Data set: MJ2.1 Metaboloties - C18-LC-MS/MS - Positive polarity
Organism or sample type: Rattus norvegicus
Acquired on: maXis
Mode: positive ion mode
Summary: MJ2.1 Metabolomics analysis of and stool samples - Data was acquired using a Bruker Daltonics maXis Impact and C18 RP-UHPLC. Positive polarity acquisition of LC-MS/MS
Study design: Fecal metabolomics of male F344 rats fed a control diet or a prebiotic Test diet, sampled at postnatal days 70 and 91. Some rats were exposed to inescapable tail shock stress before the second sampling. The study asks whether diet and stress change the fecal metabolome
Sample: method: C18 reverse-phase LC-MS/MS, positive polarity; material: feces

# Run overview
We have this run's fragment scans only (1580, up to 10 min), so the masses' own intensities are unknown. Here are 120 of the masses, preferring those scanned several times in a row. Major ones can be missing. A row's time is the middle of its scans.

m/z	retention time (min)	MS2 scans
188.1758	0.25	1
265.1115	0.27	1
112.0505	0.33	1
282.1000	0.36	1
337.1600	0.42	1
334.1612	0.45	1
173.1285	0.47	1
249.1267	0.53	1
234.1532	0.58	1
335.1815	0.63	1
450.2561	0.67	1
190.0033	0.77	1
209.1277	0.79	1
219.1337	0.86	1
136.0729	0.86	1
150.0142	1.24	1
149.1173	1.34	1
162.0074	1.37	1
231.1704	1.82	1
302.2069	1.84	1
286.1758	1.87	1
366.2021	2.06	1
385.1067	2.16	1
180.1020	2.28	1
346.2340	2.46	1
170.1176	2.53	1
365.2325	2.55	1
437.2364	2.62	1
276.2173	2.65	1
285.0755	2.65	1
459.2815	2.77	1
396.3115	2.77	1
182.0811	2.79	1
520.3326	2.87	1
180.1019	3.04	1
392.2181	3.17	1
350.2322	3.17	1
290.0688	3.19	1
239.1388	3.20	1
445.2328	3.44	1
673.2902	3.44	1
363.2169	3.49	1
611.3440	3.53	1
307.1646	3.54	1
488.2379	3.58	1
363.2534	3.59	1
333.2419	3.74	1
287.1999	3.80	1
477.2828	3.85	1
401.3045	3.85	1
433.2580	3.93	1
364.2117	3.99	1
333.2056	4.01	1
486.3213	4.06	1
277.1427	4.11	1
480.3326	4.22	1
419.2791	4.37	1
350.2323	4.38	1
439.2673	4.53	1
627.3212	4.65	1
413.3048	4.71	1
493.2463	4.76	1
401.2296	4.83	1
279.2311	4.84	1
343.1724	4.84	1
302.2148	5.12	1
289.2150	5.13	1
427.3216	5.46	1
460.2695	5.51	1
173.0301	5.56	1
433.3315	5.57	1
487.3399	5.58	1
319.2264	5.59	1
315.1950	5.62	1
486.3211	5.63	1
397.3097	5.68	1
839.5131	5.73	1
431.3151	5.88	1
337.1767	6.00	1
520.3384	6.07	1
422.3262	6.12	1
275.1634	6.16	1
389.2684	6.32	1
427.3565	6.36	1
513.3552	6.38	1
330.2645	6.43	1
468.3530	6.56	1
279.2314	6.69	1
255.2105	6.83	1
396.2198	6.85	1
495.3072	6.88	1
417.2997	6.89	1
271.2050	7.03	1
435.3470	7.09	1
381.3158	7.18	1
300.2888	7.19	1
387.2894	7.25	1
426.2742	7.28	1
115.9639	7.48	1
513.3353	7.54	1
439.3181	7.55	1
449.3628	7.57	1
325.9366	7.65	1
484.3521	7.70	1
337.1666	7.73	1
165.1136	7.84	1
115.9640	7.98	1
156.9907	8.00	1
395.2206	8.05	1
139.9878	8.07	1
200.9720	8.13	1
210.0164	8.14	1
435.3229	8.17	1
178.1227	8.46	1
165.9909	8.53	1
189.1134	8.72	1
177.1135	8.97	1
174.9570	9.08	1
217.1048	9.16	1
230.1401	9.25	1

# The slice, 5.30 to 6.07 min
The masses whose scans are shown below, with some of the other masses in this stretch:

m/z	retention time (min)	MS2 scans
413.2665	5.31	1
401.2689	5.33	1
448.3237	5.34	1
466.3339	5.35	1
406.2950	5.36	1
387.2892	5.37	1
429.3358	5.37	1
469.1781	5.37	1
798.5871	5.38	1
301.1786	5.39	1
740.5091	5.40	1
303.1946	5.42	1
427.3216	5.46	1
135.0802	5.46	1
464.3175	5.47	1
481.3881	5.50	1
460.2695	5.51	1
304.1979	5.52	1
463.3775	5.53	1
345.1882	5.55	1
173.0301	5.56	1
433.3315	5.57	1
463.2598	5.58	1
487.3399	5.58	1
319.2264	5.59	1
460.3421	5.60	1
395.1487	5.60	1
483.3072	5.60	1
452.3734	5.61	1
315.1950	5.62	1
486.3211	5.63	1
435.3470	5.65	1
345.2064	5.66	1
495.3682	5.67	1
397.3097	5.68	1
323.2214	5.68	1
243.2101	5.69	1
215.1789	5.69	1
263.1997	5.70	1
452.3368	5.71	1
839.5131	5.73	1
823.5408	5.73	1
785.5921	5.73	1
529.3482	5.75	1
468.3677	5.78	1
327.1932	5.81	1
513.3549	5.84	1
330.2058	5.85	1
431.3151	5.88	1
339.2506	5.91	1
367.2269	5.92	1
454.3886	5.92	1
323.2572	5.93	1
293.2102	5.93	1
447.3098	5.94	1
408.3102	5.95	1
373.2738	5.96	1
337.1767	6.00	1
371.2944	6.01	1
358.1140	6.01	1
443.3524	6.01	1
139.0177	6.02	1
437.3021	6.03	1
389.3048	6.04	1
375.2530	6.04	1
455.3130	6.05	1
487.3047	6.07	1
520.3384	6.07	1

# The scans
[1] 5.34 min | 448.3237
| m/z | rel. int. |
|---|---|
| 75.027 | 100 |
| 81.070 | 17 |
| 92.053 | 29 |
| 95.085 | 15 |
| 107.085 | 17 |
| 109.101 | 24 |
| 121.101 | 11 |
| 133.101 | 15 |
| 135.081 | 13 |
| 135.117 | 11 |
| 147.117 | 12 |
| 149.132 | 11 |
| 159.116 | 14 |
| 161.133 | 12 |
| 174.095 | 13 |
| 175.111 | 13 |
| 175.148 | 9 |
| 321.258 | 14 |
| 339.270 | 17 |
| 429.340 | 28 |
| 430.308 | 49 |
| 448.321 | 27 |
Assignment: Composition C27H46NO2S+; not identified further. Another ion of the same compound would help confirm this.
Peaks:
  m/z 448.321 C27H46NO2S+ precursor
  m/z 321.258 C24H33+
  m/z 175.148 C13H19+
  m/z 175.111 C12H15O+
  m/z 174.095 C8H16NOS+
  m/z 161.133 C12H17+
  m/z 159.116 C12H15+
  m/z 149.132 C11H17+
  m/z 147.117 C11H15+
  m/z 135.117 C10H15+
  m/z 135.081 C9H11O+
  m/z 133.101 C10H13+
  m/z 121.101 C9H13+
  m/z 109.101 C8H13+
  m/z 107.085 C8H11+
  m/z 95.085 C7H11+
  m/z 92.053 C3H10NS+
  m/z 81.070 C6H9+
  m/z 75.027 C3H7S+

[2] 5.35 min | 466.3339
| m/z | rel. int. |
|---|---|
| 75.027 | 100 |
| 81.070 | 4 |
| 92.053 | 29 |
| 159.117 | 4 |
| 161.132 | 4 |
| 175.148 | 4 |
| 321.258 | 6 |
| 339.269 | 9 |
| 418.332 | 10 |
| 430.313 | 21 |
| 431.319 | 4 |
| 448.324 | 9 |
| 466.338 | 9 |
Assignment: Tentatively CSCCNC(=O)CCC(C)C1CCC2C3CCC4CC(O)CCC4(C)C3CC(O)C12C or a related isomer (C27H47NO3S, [M+H]+). Likely class: Steroids and steroid derivatives.
Peaks:
  m/z 466.338 C27H48NO3S+ precursor
  m/z 448.324 C27H46NO2S+ loss of H2O
  m/z 430.313 C27H44NOS+ loss of 2 H2O
  m/z 418.332 C26H44NO3+ loss of CH4S
  m/z 339.269 C24H35O+
  m/z 321.258 C24H33+
  m/z 175.148 C13H19+
  m/z 161.132 C12H17+
  m/z 159.117 C12H15+
  m/z 92.053 C3H10NS+
  m/z 81.070 C6H9+
  m/z 75.027 C3H7S+
Chance of each structure for C27H47NO3S [M+H]+:
  0.27 CSCCNC(=O)CCC(C)C1CCC2C3CCC4CC(O)CCC4(C)C3CC(O)C12C
  0.19 CSCCNC(=O)CCC(C)C1CCC2C3C(O)CC4CC(O)CCC4(C)C3CCC12C
  0.54 none of these

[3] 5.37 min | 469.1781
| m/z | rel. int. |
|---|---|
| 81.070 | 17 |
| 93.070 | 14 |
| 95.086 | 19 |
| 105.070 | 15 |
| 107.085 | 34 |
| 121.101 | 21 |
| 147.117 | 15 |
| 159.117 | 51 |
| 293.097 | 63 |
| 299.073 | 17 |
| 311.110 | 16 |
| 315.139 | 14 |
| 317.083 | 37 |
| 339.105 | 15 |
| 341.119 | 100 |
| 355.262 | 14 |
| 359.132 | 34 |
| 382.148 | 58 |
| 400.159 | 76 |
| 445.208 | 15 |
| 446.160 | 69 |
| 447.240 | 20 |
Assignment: Low-mass fragments fit 159.117 C12H15+, 147.117 C11H15+, 121.101 C9H13+, 107.085 C8H11+, 105.070 C8H9+, 95.086 C7H11+, 93.070 C7H9+, 81.070 C6H9+.

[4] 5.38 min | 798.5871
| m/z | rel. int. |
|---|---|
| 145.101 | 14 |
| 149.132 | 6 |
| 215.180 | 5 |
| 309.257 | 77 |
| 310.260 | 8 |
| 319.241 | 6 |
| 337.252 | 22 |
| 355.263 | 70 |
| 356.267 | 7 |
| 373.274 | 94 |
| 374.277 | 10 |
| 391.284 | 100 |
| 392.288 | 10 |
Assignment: Composition C48H80NO8+; not identified further. Another ion of the same compound would help confirm this.
Peaks:
  m/z 391.284 C24H39O4+
  m/z 373.274 C24H37O3+
  m/z 355.263 C24H35O2+
  m/z 337.252 C24H33O+
  m/z 319.241 C24H31+
  m/z 309.257 C23H33+
  m/z 215.180 C16H23+
  m/z 149.132 C11H17+
  m/z 145.101 C11H13+

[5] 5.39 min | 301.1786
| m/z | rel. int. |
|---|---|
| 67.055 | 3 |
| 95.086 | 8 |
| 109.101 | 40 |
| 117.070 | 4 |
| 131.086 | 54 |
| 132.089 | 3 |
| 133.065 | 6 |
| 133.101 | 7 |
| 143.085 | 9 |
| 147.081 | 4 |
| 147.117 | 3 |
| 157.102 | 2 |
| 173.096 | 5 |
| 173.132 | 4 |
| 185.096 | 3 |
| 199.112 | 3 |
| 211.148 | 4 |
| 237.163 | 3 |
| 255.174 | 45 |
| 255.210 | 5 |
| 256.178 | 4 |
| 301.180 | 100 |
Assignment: Likely formula C19H24O3 ([M+H]+, ion C19H25O3+).
Peaks:
  m/z 301.180 C19H25O3+ precursor
  m/z 255.174 C18H23O+ loss of CH2O2
  m/z 237.163 C18H21+ loss of CH2O2 + H2O
  m/z 211.148 C16H19+ loss of C3H6O3
  m/z 199.112 C14H15O+ loss of C5H10O2
  m/z 185.096 C13H13O+ loss of C6H12O2
  m/z 173.132 C13H17+ loss of C6H8O3
  m/z 173.096 C12H13O+ loss of C7H12O2
  m/z 157.102 C12H13+ loss of C7H12O3
  m/z 147.117 C11H15+ loss of C8H10O3
  m/z 147.081 C10H11O+ loss of C9H14O2
  m/z 143.085 C11H11+ loss of C8H14O3
  m/z 133.101 C10H13+ loss of C9H12O3
  m/z 133.065 C9H9O+ loss of C10H16O2
  m/z 131.086 C10H11+ loss of C9H14O3
  m/z 117.070 C9H9+ loss of C10H16O3
  m/z 109.101 C8H13+ loss of C11H12O3
  m/z 95.086 C7H11+
  m/z 67.055 C5H7+
Chance of each structure for C19H24O3 [M+H]+:
  0.49 Angustanoic acid G, CC(=O)c1ccc2c(c1)CCC1C(C)(C(=O)O)CCCC21C
  0.51 none of these

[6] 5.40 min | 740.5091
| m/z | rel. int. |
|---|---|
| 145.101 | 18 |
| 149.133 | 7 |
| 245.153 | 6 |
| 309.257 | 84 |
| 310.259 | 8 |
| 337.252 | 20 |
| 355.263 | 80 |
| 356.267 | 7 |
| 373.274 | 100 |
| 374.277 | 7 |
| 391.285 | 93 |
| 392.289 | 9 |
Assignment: Low-mass fragments fit 149.133 C11H17+, 145.101 C11H13+.

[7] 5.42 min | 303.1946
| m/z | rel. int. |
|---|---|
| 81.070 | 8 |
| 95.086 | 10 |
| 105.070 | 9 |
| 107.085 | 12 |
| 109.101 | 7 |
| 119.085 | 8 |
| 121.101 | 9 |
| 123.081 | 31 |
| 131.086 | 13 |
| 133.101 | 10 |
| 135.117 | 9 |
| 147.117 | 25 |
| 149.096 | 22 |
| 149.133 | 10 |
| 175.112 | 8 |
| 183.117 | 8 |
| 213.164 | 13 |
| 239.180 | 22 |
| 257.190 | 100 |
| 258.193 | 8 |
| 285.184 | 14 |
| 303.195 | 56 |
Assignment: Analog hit: 7-hydroxy-1,4a-dimethyl-9-oxo-7-propan-2-yl-2,3,4,4b,5,6,10,10a-octahydrophenanthrene-1-carboxylic acid | CC(C)C1(O)C=C2C(=O)CC3C(C)(C(=O)O)CCCC3(C)C2CC1 | [M+H-H2O]+ | delta -14.0157 | -CH2. 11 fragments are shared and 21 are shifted. Ion formula C19H27O3+. The scaffold is a hypothesis.
Peaks:
  m/z 303.195 C19H27O3+ precursor
  m/z 285.184 C19H25O2+ loss of H2O
  m/z 257.190 C18H25O+ loss of CH2O2
  m/z 239.180 C18H23+ loss of CH2O2 + H2O
  m/z 213.164 C16H21+ loss of C3H6O3
  m/z 183.117 C14H15+ loss of C5H12O3
  m/z 175.112 C12H15O+ loss of C7H12O2
  m/z 149.096 C10H13O+ loss of C9H14O2
  m/z 147.117 C11H15+ loss of C8H12O3
  m/z 135.117 C10H15+ loss of C9H12O3
  m/z 133.101 C10H13+ loss of C9H14O3
  m/z 131.086 C10H11+ loss of C9H16O3
  m/z 121.101 C9H13+ loss of C10H14O3
  m/z 119.085 C9H11+ loss of C10H16O3
  m/z 109.101 C8H13+ loss of C11H14O3
  m/z 107.085 C8H11+ loss of C11H16O3
  m/z 105.070 C8H9+ loss of C11H18O3
  m/z 95.086 C7H11+
  m/z 81.070 C6H9+

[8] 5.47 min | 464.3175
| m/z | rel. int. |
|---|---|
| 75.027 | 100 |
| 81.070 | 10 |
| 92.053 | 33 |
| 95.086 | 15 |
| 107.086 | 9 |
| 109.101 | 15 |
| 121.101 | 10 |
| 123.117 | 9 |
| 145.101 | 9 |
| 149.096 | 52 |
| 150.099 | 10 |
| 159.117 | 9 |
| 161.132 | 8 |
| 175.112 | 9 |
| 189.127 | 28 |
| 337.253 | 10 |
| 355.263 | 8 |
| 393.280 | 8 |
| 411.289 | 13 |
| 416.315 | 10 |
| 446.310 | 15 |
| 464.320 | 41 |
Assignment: Ion formula probably C27H46NO3S+.
Peaks:
  m/z 464.320 C27H46NO3S+ precursor
  m/z 446.310 C27H44NO2S+ loss of H2O
  m/z 416.315 C26H42NO3+ loss of CH4S
  m/z 393.280 C24H41O2S+ loss of C3H5NO
  m/z 355.263 C24H35O2+
  m/z 337.253 C24H33O+
  m/z 189.127 C13H17O+
  m/z 175.112 C12H15O+
  m/z 161.132 C12H17+
  m/z 159.117 C12H15+
  m/z 149.096 C10H13O+
  m/z 145.101 C11H13+
  m/z 123.117 C9H15+
  m/z 121.101 C9H13+
  m/z 109.101 C8H13+
  m/z 107.086 C8H11+
  m/z 95.086 C7H11+
  m/z 92.053 C3H10NS+
  m/z 81.070 C6H9+
  m/z 75.027 C3H7S+

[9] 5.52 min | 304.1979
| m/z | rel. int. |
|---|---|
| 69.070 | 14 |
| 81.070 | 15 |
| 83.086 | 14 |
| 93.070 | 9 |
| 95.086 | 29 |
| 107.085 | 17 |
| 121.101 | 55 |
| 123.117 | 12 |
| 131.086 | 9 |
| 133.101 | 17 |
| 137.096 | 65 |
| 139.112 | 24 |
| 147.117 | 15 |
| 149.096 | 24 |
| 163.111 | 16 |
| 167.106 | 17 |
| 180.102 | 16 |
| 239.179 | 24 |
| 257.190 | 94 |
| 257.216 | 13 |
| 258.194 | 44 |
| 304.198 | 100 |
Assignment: Ion formula probably C19H27O3+. The selected precursor is its M+1 isotope peak.

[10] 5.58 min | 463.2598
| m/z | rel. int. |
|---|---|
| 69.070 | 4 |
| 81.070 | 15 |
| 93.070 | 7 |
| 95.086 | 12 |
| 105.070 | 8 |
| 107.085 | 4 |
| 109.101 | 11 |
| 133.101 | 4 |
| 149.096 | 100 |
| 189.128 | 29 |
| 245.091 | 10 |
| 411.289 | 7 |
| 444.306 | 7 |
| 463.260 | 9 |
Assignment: Low-mass fragments fit 149.096 C10H13O+, 109.101 C8H13+, 105.070 C8H9+, 95.086 C7H11+, 93.070 C7H9+, 81.070 C6H9+. Formula candidates: C28H35N2O4+ 0.48.

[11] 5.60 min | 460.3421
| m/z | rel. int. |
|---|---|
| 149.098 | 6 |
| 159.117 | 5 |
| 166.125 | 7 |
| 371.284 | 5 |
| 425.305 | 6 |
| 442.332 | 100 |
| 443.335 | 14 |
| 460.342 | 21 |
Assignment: Likely formula C28H45NO4 ([M+H]+, ion C28H46NO4+). A better scan would help confirm this.
Peaks:
  m/z 460.342 C28H46NO4+ precursor
  m/z 442.332 C28H44NO3+ loss of H2O
  m/z 425.305 C28H41O3+ loss of H2O + NH3
  m/z 159.117 C12H15+

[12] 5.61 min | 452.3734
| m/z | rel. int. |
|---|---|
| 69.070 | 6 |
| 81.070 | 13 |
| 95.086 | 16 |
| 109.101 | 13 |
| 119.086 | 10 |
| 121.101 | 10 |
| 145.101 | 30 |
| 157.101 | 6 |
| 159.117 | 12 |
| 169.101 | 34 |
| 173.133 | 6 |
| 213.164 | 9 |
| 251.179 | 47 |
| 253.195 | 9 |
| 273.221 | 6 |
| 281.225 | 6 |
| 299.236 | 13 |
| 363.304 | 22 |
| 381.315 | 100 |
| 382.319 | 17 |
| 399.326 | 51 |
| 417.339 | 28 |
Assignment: Likely formula C27H46O4 ([M+NH4]+, ion C27H50NO4+).
Peaks:
  m/z 399.326 C27H43O2+ loss of 2 H2O + NH3
  m/z 381.315 C27H41O+
  m/z 363.304 C27H39+
  m/z 213.164 C16H21+
  m/z 173.133 C13H17+
  m/z 169.101 C13H13+
  m/z 159.117 C12H15+
  m/z 157.101 C12H13+
  m/z 145.101 C11H13+
  m/z 121.101 C9H13+
  m/z 119.086 C9H11+
  m/z 109.101 C8H13+
  m/z 95.086 C7H11+
  m/z 81.070 C6H9+
  m/z 69.070 C5H9+
Chance of each structure for C27H46O4 [M+NH4]+:
  0.08 CC(CO)CCCC(C)C1CCC2C3C(O)C=C4CC(O)CCC4(C)C3CC(O)C12C
  0.05 5-Cholestene-3beta,7alpha,12alpha,25-tetrol, CC(CCCC(C)(C)O)C1CCC2C3C(O)C=C4CC(O)CCC4(C)C3CC(O)C12C
  0.87 none of these

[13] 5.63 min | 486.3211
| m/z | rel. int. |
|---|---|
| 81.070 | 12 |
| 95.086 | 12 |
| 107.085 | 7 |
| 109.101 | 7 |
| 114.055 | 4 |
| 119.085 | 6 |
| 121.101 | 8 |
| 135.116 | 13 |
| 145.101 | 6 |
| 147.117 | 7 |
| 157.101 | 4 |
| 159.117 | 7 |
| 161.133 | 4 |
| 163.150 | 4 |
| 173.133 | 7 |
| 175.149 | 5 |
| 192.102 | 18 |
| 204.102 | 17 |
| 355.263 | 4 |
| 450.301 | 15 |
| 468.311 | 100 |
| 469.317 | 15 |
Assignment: Composition C29H44NO5+; not identified further.
Peaks:
  m/z 468.311 C29H42NO4+ loss of H2O
  m/z 450.301 C29H40NO3+ loss of 2 H2O
  m/z 355.263 C24H35O2+ loss of C5H9NO3
  m/z 204.102 C12H14NO2+
  m/z 192.102 C11H14NO2+
  m/z 173.133 C13H17+
  m/z 161.133 C12H17+
  m/z 159.117 C12H15+
  m/z 157.101 C12H13+
  m/z 147.117 C11H15+
  m/z 145.101 C11H13+
  m/z 135.116 C10H15+
  m/z 121.101 C9H13+
  m/z 119.085 C9H11+
  m/z 114.055 C5H8NO2+
  m/z 109.101 C8H13+
  m/z 107.085 C8H11+
  m/z 95.086 C7H11+
  m/z 81.070 C6H9+

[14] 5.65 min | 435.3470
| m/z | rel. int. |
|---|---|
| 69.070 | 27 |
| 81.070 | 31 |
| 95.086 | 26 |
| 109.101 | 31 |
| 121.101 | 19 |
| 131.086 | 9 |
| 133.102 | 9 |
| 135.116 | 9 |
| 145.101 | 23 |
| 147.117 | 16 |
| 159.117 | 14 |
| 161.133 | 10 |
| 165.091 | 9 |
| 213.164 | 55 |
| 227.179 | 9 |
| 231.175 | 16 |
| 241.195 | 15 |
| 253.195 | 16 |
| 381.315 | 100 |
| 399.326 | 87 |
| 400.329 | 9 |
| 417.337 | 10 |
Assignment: Elutes with scan 12, and the two masses fit one molecule, C27H46O4, as [M+NH4]+ there and [M+H]+ here. The ion is then C27H47O4+.
Peaks:
  m/z 417.337 C27H45O3+ loss of H2O
  m/z 399.326 C27H43O2+ loss of 2 H2O
  m/z 381.315 C27H41O+ loss of 3 H2O
  m/z 231.175 C16H23O+
  m/z 227.179 C17H23+
  m/z 213.164 C16H21+
  m/z 165.091 C10H13O2+
  m/z 161.133 C12H17+
  m/z 159.117 C12H15+
  m/z 147.117 C11H15+
  m/z 145.101 C11H13+
  m/z 135.116 C10H15+
  m/z 133.102 C10H13+
  m/z 131.086 C10H11+
  m/z 121.101 C9H13+
  m/z 109.101 C8H13+
  m/z 95.086 C7H11+
  m/z 81.070 C6H9+
  m/z 69.070 C5H9+

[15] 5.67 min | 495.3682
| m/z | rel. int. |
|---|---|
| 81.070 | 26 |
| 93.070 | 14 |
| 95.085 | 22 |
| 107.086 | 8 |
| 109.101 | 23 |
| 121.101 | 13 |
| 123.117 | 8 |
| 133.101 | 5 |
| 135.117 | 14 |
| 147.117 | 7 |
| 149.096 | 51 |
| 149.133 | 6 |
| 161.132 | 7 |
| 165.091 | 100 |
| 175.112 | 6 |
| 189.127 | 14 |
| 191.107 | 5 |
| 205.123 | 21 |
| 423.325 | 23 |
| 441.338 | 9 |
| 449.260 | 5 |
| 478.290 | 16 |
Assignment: Likely formula C29H50O6 ([M+H]+, ion C29H51O6+). Likely class: Prenol lipids.
Peaks:
  m/z 441.338 C29H45O3+ loss of 3 H2O
  m/z 423.325 C29H43O2+
  m/z 205.123 C13H17O2+
  m/z 191.107 C12H15O2+
  m/z 189.127 C13H17O+
  m/z 175.112 C12H15O+
  m/z 165.091 C10H13O2+
  m/z 161.132 C12H17+
  m/z 149.133 C11H17+
  m/z 149.096 C10H13O+
  m/z 147.117 C11H15+
  m/z 135.117 C10H15+
  m/z 133.101 C10H13+
  m/z 123.117 C9H15+
  m/z 121.101 C9H13+
  m/z 109.101 C8H13+
  m/z 107.086 C8H11+
  m/z 95.085 C7H11+
  m/z 93.070 C7H9+
  m/z 81.070 C6H9+

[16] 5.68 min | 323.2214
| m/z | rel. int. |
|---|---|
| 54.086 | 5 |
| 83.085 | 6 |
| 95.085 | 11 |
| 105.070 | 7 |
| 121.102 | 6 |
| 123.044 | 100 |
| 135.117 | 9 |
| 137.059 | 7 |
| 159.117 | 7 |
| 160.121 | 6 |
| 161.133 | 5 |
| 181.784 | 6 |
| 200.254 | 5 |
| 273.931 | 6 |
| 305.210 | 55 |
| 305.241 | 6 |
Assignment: Likely formula C19H30O4 ([M+H]+, ion C19H31O4+).
Peaks:
  m/z 305.210 C19H29O3+ loss of H2O
  m/z 161.133 C12H17+ loss of C7H14O4
  m/z 159.117 C12H15+ loss of C7H16O4
  m/z 137.059 C8H9O2+ loss of C11H22O2
  m/z 135.117 C10H15+ loss of C9H16O4
  m/z 123.044 C7H7O2+
  m/z 121.102 C9H13+
  m/z 105.070 C8H9+
  m/z 95.085 C7H11+
  m/z 83.085 C6H11+
Chance of each structure for C19H30O4 [M+H]+:
  0.17 O=C(O)CCCCCCCCCCCCc1cc(O)cc(O)c1 (in silico)
  0.83 none of these

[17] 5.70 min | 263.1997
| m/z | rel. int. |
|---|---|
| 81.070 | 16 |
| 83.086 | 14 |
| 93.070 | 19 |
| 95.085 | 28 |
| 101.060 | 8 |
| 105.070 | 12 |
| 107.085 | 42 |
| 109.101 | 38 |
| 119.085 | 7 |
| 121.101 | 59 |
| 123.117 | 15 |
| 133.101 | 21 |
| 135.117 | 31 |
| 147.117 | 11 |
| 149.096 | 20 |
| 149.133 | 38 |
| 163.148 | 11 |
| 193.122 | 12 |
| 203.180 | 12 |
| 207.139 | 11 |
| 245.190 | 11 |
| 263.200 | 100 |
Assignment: Composition C17H27O2+; not identified further.
Peaks:
  m/z 263.200 C17H27O2+ precursor
  m/z 245.190 C17H25O+ loss of H2O
  m/z 207.139 C13H19O2+ loss of C4H8
  m/z 203.180 C15H23+ loss of C2H4O2
  m/z 193.122 C12H17O2+ loss of C5H10
  m/z 163.148 C12H19+ loss of C5H8O2
  m/z 149.133 C11H17+ loss of C6H10O2
  m/z 149.096 C10H13O+ loss of C7H14O
  m/z 147.117 C11H15+ loss of C6H12O2
  m/z 135.117 C10H15+ loss of C7H12O2
  m/z 133.101 C10H13+ loss of C7H14O2
  m/z 123.117 C9H15+ loss of C8H12O2
  m/z 121.101 C9H13+ loss of C8H14O2
  m/z 119.085 C9H11+ loss of C8H16O2
  m/z 109.101 C8H13+ loss of C9H14O2
  m/z 107.085 C8H11+ loss of C9H16O2
  m/z 105.070 C8H9+ loss of C9H18O2
  m/z 101.060 C5H9O2+ loss of C12H18
  m/z 95.085 C7H11+ loss of C10H16O2
  m/z 93.070 C7H9+ loss of C10H18O2
  m/z 83.086 C6H11+ loss of C11H16O2
  m/z 81.070 C6H9+ loss of C11H18O2

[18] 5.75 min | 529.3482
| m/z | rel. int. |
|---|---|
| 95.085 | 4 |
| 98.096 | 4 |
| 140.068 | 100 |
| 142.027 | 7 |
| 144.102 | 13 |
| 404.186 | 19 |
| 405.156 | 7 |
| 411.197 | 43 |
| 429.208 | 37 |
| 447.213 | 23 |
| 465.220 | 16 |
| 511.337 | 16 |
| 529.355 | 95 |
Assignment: Mass differences fit H2O to 511.337. Low-mass fragments fit 144.102 C7H14NO2+.

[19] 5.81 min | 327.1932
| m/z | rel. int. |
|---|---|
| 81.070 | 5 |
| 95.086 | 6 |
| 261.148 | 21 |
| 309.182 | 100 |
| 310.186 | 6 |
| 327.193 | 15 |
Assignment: Mass differences fit H2O to 309.182. Low-mass fragments fit 95.086 C7H11+. Formula candidates: C19H28NaO3+ 0.33.

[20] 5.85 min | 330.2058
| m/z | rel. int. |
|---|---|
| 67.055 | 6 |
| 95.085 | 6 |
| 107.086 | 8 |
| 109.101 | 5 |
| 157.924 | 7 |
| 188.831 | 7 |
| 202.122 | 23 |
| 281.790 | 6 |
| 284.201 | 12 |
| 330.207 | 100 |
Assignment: Composition C20H28NO3+; not identified further.
Peaks:
  m/z 330.207 C20H28NO3+ precursor
  m/z 284.201 C19H26NO+ loss of CH2O2
  m/z 202.122 C13H16NO+ loss of C7H12O2
  m/z 109.101 C8H13+
  m/z 107.086 C8H11+
  m/z 95.085 C7H11+
  m/z 67.055 C5H7+
Chance of each structure:
  0.21 CC(C)c1ccc2c(c1)NC(=O)CC1C(C)(C(=O)O)CCCC21C as [M+H]+
  0.15 CC1(C(=O)O)CCCC2(C)C1CCC1(C)C3=C(CCC12)C(=O)N=C3 as [M+H]+ (in silico)
  0.07 CC(C)c1ccc2c(c1)C(=NO)CC1C(C)(C(=O)O)CCCC21C as [M+H]+
  0.04 CC1(C(=O)O)CCCC2(C)C1CCC1(C)C3=C(CCC12)C(O)=NC3O as [M+H-H2O]+
  0.53 none of these

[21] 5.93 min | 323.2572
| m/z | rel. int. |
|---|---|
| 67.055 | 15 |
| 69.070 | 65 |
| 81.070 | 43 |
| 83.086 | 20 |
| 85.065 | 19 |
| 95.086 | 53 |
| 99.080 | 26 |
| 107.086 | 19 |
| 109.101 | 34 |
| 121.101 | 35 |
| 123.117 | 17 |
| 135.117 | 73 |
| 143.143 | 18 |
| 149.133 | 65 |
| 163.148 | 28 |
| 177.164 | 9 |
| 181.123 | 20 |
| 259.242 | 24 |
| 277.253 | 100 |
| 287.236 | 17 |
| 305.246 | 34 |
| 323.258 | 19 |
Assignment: Likely formula C20H34O3 ([M+H]+, ion C20H35O3+).
Peaks:
  m/z 323.258 C20H35O3+ precursor
  m/z 305.246 C20H33O2+ loss of H2O
  m/z 287.236 C20H31O+ loss of 2 H2O
  m/z 277.253 C19H33O+ loss of CH2O2
  m/z 259.242 C19H31+ loss of CH2O2 + H2O
  m/z 181.123 C11H17O2+ loss of C9H18O
  m/z 177.164 C13H21+ loss of C7H14O3
  m/z 163.148 C12H19+ loss of C8H16O3
  m/z 149.133 C11H17+ loss of C9H18O3
  m/z 143.143 C9H19O+ loss of C11H16O2
  m/z 135.117 C10H15+ loss of C10H20O3
  m/z 123.117 C9H15+
  m/z 121.101 C9H13+
  m/z 109.101 C8H13+
  m/z 107.086 C8H11+
  m/z 99.080 C6H11O+
  m/z 95.086 C7H11+
  m/z 85.065 C5H9O+
  m/z 83.086 C6H11+
  m/z 81.070 C6H9+
  m/z 69.070 C5H9+
  m/z 67.055 C5H7+
Chance of each structure for C20H34O3 [M+H]+:
  0.13 Imbricatolic Acid, C=C1CCC2C(C)(C(=O)O)CCCC2(C)C1CCC(C)CCO
  0.87 none of these

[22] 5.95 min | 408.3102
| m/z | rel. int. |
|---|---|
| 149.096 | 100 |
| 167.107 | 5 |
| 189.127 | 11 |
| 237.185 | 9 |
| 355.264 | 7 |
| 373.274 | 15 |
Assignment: Likely formula C24H38O4 ([M+NH4]+, ion C24H42NO4+).
Peaks:
  m/z 373.274 C24H37O3+ loss of H2O + NH3
  m/z 355.264 C24H35O2+ loss of 2 H2O + NH3
  m/z 237.185 C15H25O2+ loss of C9H17NO2
  m/z 189.127 C13H17O+
  m/z 167.107 C10H15O2+
  m/z 149.096 C10H13O+

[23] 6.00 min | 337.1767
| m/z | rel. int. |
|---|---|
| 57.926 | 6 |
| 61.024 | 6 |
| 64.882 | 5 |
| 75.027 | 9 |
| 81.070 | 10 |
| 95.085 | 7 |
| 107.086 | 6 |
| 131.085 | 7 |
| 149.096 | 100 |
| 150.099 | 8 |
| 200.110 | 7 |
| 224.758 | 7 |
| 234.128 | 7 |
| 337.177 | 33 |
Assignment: Tentatively CC(C)c1ccc2c(c1)C(=O)CC1C(C)(C(=O)O)CCCC21C (C20H26O3, [M+Na]+). Likely class: Prenol lipids. Another ion of the same compound would help confirm this.
Peaks:
  m/z 337.177 C20H26NaO3+ precursor
  m/z 149.096 C10H13O+ loss of C10H13NaO2
  m/z 131.085 C10H11+
  m/z 107.086 C8H11+
  m/z 95.085 C7H11+
  m/z 81.070 C6H9+

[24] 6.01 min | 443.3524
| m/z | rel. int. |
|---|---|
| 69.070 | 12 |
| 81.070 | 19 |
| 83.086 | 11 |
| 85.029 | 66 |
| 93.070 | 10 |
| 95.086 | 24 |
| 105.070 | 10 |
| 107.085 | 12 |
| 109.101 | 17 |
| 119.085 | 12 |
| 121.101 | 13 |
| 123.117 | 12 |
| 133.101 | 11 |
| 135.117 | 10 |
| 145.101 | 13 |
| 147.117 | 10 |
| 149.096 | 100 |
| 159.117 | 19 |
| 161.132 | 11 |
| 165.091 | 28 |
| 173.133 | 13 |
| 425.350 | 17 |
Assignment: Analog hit: 11-oxo-alpha-amyrin | CC1CCC2(C)CCC3(C)C(=CC(=O)C4C5(C)CCC(O)C(C)(C)C5CCC43C)C2C1C | [M+H]+ | delta +1.9793 | +O -CH2. 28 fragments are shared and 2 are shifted. Ion C29H47O3+, neutral C29H46O3. The formula is firmer than the structure.
Peaks:
  m/z 173.133 C13H17+
  m/z 165.091 C10H13O2+
  m/z 161.132 C12H17+
  m/z 159.117 C12H15+
  m/z 149.096 C10H13O+
  m/z 147.117 C11H15+
  m/z 145.101 C11H13+
  m/z 135.117 C10H15+
  m/z 133.101 C10H13+
  m/z 123.117 C9H15+
  m/z 121.101 C9H13+
  m/z 119.085 C9H11+
  m/z 109.101 C8H13+
  m/z 107.085 C8H11+
  m/z 105.070 C8H9+
  m/z 95.086 C7H11+
  m/z 93.070 C7H9+
  m/z 85.029 C4H5O2+
  m/z 83.086 C6H11+
  m/z 81.070 C6H9+
  m/z 69.070 C5H9+

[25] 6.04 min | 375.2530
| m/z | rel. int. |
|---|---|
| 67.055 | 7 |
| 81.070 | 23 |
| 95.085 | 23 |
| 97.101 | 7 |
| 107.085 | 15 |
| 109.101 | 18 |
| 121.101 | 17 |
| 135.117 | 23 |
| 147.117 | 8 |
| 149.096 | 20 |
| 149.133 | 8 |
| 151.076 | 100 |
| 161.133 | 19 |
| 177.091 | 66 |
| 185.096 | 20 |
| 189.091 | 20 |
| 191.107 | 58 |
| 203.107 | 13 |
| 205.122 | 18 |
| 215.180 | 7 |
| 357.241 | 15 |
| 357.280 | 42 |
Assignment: Composition C23H35O4+; not identified further.
Peaks:
  m/z 357.241 C23H33O3+ loss of H2O
  m/z 215.180 C16H23+ loss of C7H12O4
  m/z 205.122 C13H17O2+ loss of C10H18O2
  m/z 203.107 C13H15O2+ loss of C10H20O2
  m/z 191.107 C12H15O2+ loss of C11H20O2
  m/z 189.091 C12H13O2+ loss of C11H22O2
  m/z 185.096 C13H13O+ loss of C10H22O3
  m/z 177.091 C11H13O2+ loss of C12H22O2
  m/z 161.133 C12H17+
  m/z 151.076 C9H11O2+
  m/z 149.133 C11H17+
  m/z 149.096 C10H13O+
  m/z 147.117 C11H15+
  m/z 135.117 C10H15+
  m/z 121.101 C9H13+
  m/z 109.101 C8H13+
  m/z 107.085 C8H11+
  m/z 97.101 C7H13+
  m/z 95.085 C7H11+
  m/z 81.070 C6H9+
  m/z 67.055 C5H7+

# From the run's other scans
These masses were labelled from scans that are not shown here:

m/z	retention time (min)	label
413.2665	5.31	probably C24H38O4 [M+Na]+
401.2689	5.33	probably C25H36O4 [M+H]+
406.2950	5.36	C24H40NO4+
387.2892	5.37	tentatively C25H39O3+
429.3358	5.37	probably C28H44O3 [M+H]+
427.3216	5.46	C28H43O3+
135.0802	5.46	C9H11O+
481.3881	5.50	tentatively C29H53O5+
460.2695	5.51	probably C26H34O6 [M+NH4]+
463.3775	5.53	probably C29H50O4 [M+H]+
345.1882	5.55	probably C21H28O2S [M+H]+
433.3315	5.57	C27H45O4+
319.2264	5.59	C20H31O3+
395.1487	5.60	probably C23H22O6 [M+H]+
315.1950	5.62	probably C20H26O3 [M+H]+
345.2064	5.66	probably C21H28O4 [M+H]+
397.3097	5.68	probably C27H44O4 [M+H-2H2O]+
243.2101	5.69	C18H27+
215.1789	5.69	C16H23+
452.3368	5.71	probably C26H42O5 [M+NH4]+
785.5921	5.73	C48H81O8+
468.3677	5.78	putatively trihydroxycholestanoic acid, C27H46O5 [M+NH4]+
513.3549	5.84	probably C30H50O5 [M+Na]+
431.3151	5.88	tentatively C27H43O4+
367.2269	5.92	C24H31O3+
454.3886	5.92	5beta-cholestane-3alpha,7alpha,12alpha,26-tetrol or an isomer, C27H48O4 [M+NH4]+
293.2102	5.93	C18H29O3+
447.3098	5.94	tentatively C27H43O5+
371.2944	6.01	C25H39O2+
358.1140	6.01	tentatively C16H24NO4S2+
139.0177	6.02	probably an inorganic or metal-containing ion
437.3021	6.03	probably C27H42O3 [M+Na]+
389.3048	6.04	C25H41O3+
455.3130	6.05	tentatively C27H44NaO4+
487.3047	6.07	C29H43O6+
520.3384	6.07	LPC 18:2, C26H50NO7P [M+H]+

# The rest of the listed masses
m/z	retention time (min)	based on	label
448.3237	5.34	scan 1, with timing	probably [M+H-H2O]+ of the molecule that gives 466.3339 (C27H47NO3S)
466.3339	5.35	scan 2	tentatively CSCCNC(=O)CCC(C)C1CCC2C3CCC4CC(O)CCC4(C)C3CC(O)C12C or an isomer, C27H47NO3S [M+H]+
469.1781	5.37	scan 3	not assigned
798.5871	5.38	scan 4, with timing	probably [2M+NH4]+ of the molecule that gives 413.2665 (C24H38O4)
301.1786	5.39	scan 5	probably C19H24O3 [M+H]+
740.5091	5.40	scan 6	not assigned
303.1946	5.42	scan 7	C19H27O3+
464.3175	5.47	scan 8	tentatively C27H46NO3S+
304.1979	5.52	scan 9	perhaps an isotope peak of C19H27O3+
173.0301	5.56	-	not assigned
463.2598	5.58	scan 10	not assigned
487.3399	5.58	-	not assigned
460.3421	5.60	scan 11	probably C28H45NO4 [M+H]+
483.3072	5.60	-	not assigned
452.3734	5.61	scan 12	probably C27H46O4 [M+NH4]+
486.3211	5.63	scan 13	C29H44NO5+
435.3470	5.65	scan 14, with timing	probably [M+H]+ of the molecule that gives 452.3734 (C27H46O4)
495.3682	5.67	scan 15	probably C29H50O6 [M+H]+
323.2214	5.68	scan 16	probably C19H30O4 [M+H]+
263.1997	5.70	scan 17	C17H27O2+
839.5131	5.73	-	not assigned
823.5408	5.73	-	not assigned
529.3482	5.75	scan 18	not assigned
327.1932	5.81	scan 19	not assigned
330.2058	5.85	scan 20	C20H28NO3+
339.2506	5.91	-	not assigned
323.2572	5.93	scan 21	probably C20H34O3 [M+H]+
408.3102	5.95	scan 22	probably C24H38O4 [M+NH4]+
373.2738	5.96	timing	probably [M+H-H2O]+ of the molecule that gives 408.3102 (C24H38O4)
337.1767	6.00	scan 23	tentatively CC(C)c1ccc2c(c1)C(=O)CC1C(C)(C(=O)O)CCCC21C, C20H26O3 [M+Na]+
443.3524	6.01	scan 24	probably C29H46O3 [M+H]+
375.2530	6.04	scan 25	C23H35O4+

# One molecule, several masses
- At 5.31 min, 2 masses probably come from one molecule, C24H38O4: 413.2665 [M+Na]+ and 798.5871 [2M+NH4]+.
- At 5.35 min, 2 masses probably come from one molecule, tentatively CSCCNC(=O)CCC(C)C1CCC2C3CCC4CC(O)CCC4(C)C3CC(O)C12C or an isomer (C27H47NO3S): 466.3339 [M+H]+ and 448.3237 [M+H-H2O]+.
- At 5.61 min, 2 masses probably come from one molecule, C27H46O4: 452.3734 [M+NH4]+ and 435.3470 [M+H]+.
- At 5.95 min, 2 masses probably come from one molecule, C24H38O4: 408.3102 [M+NH4]+ and 373.2738 [M+H-H2O]+.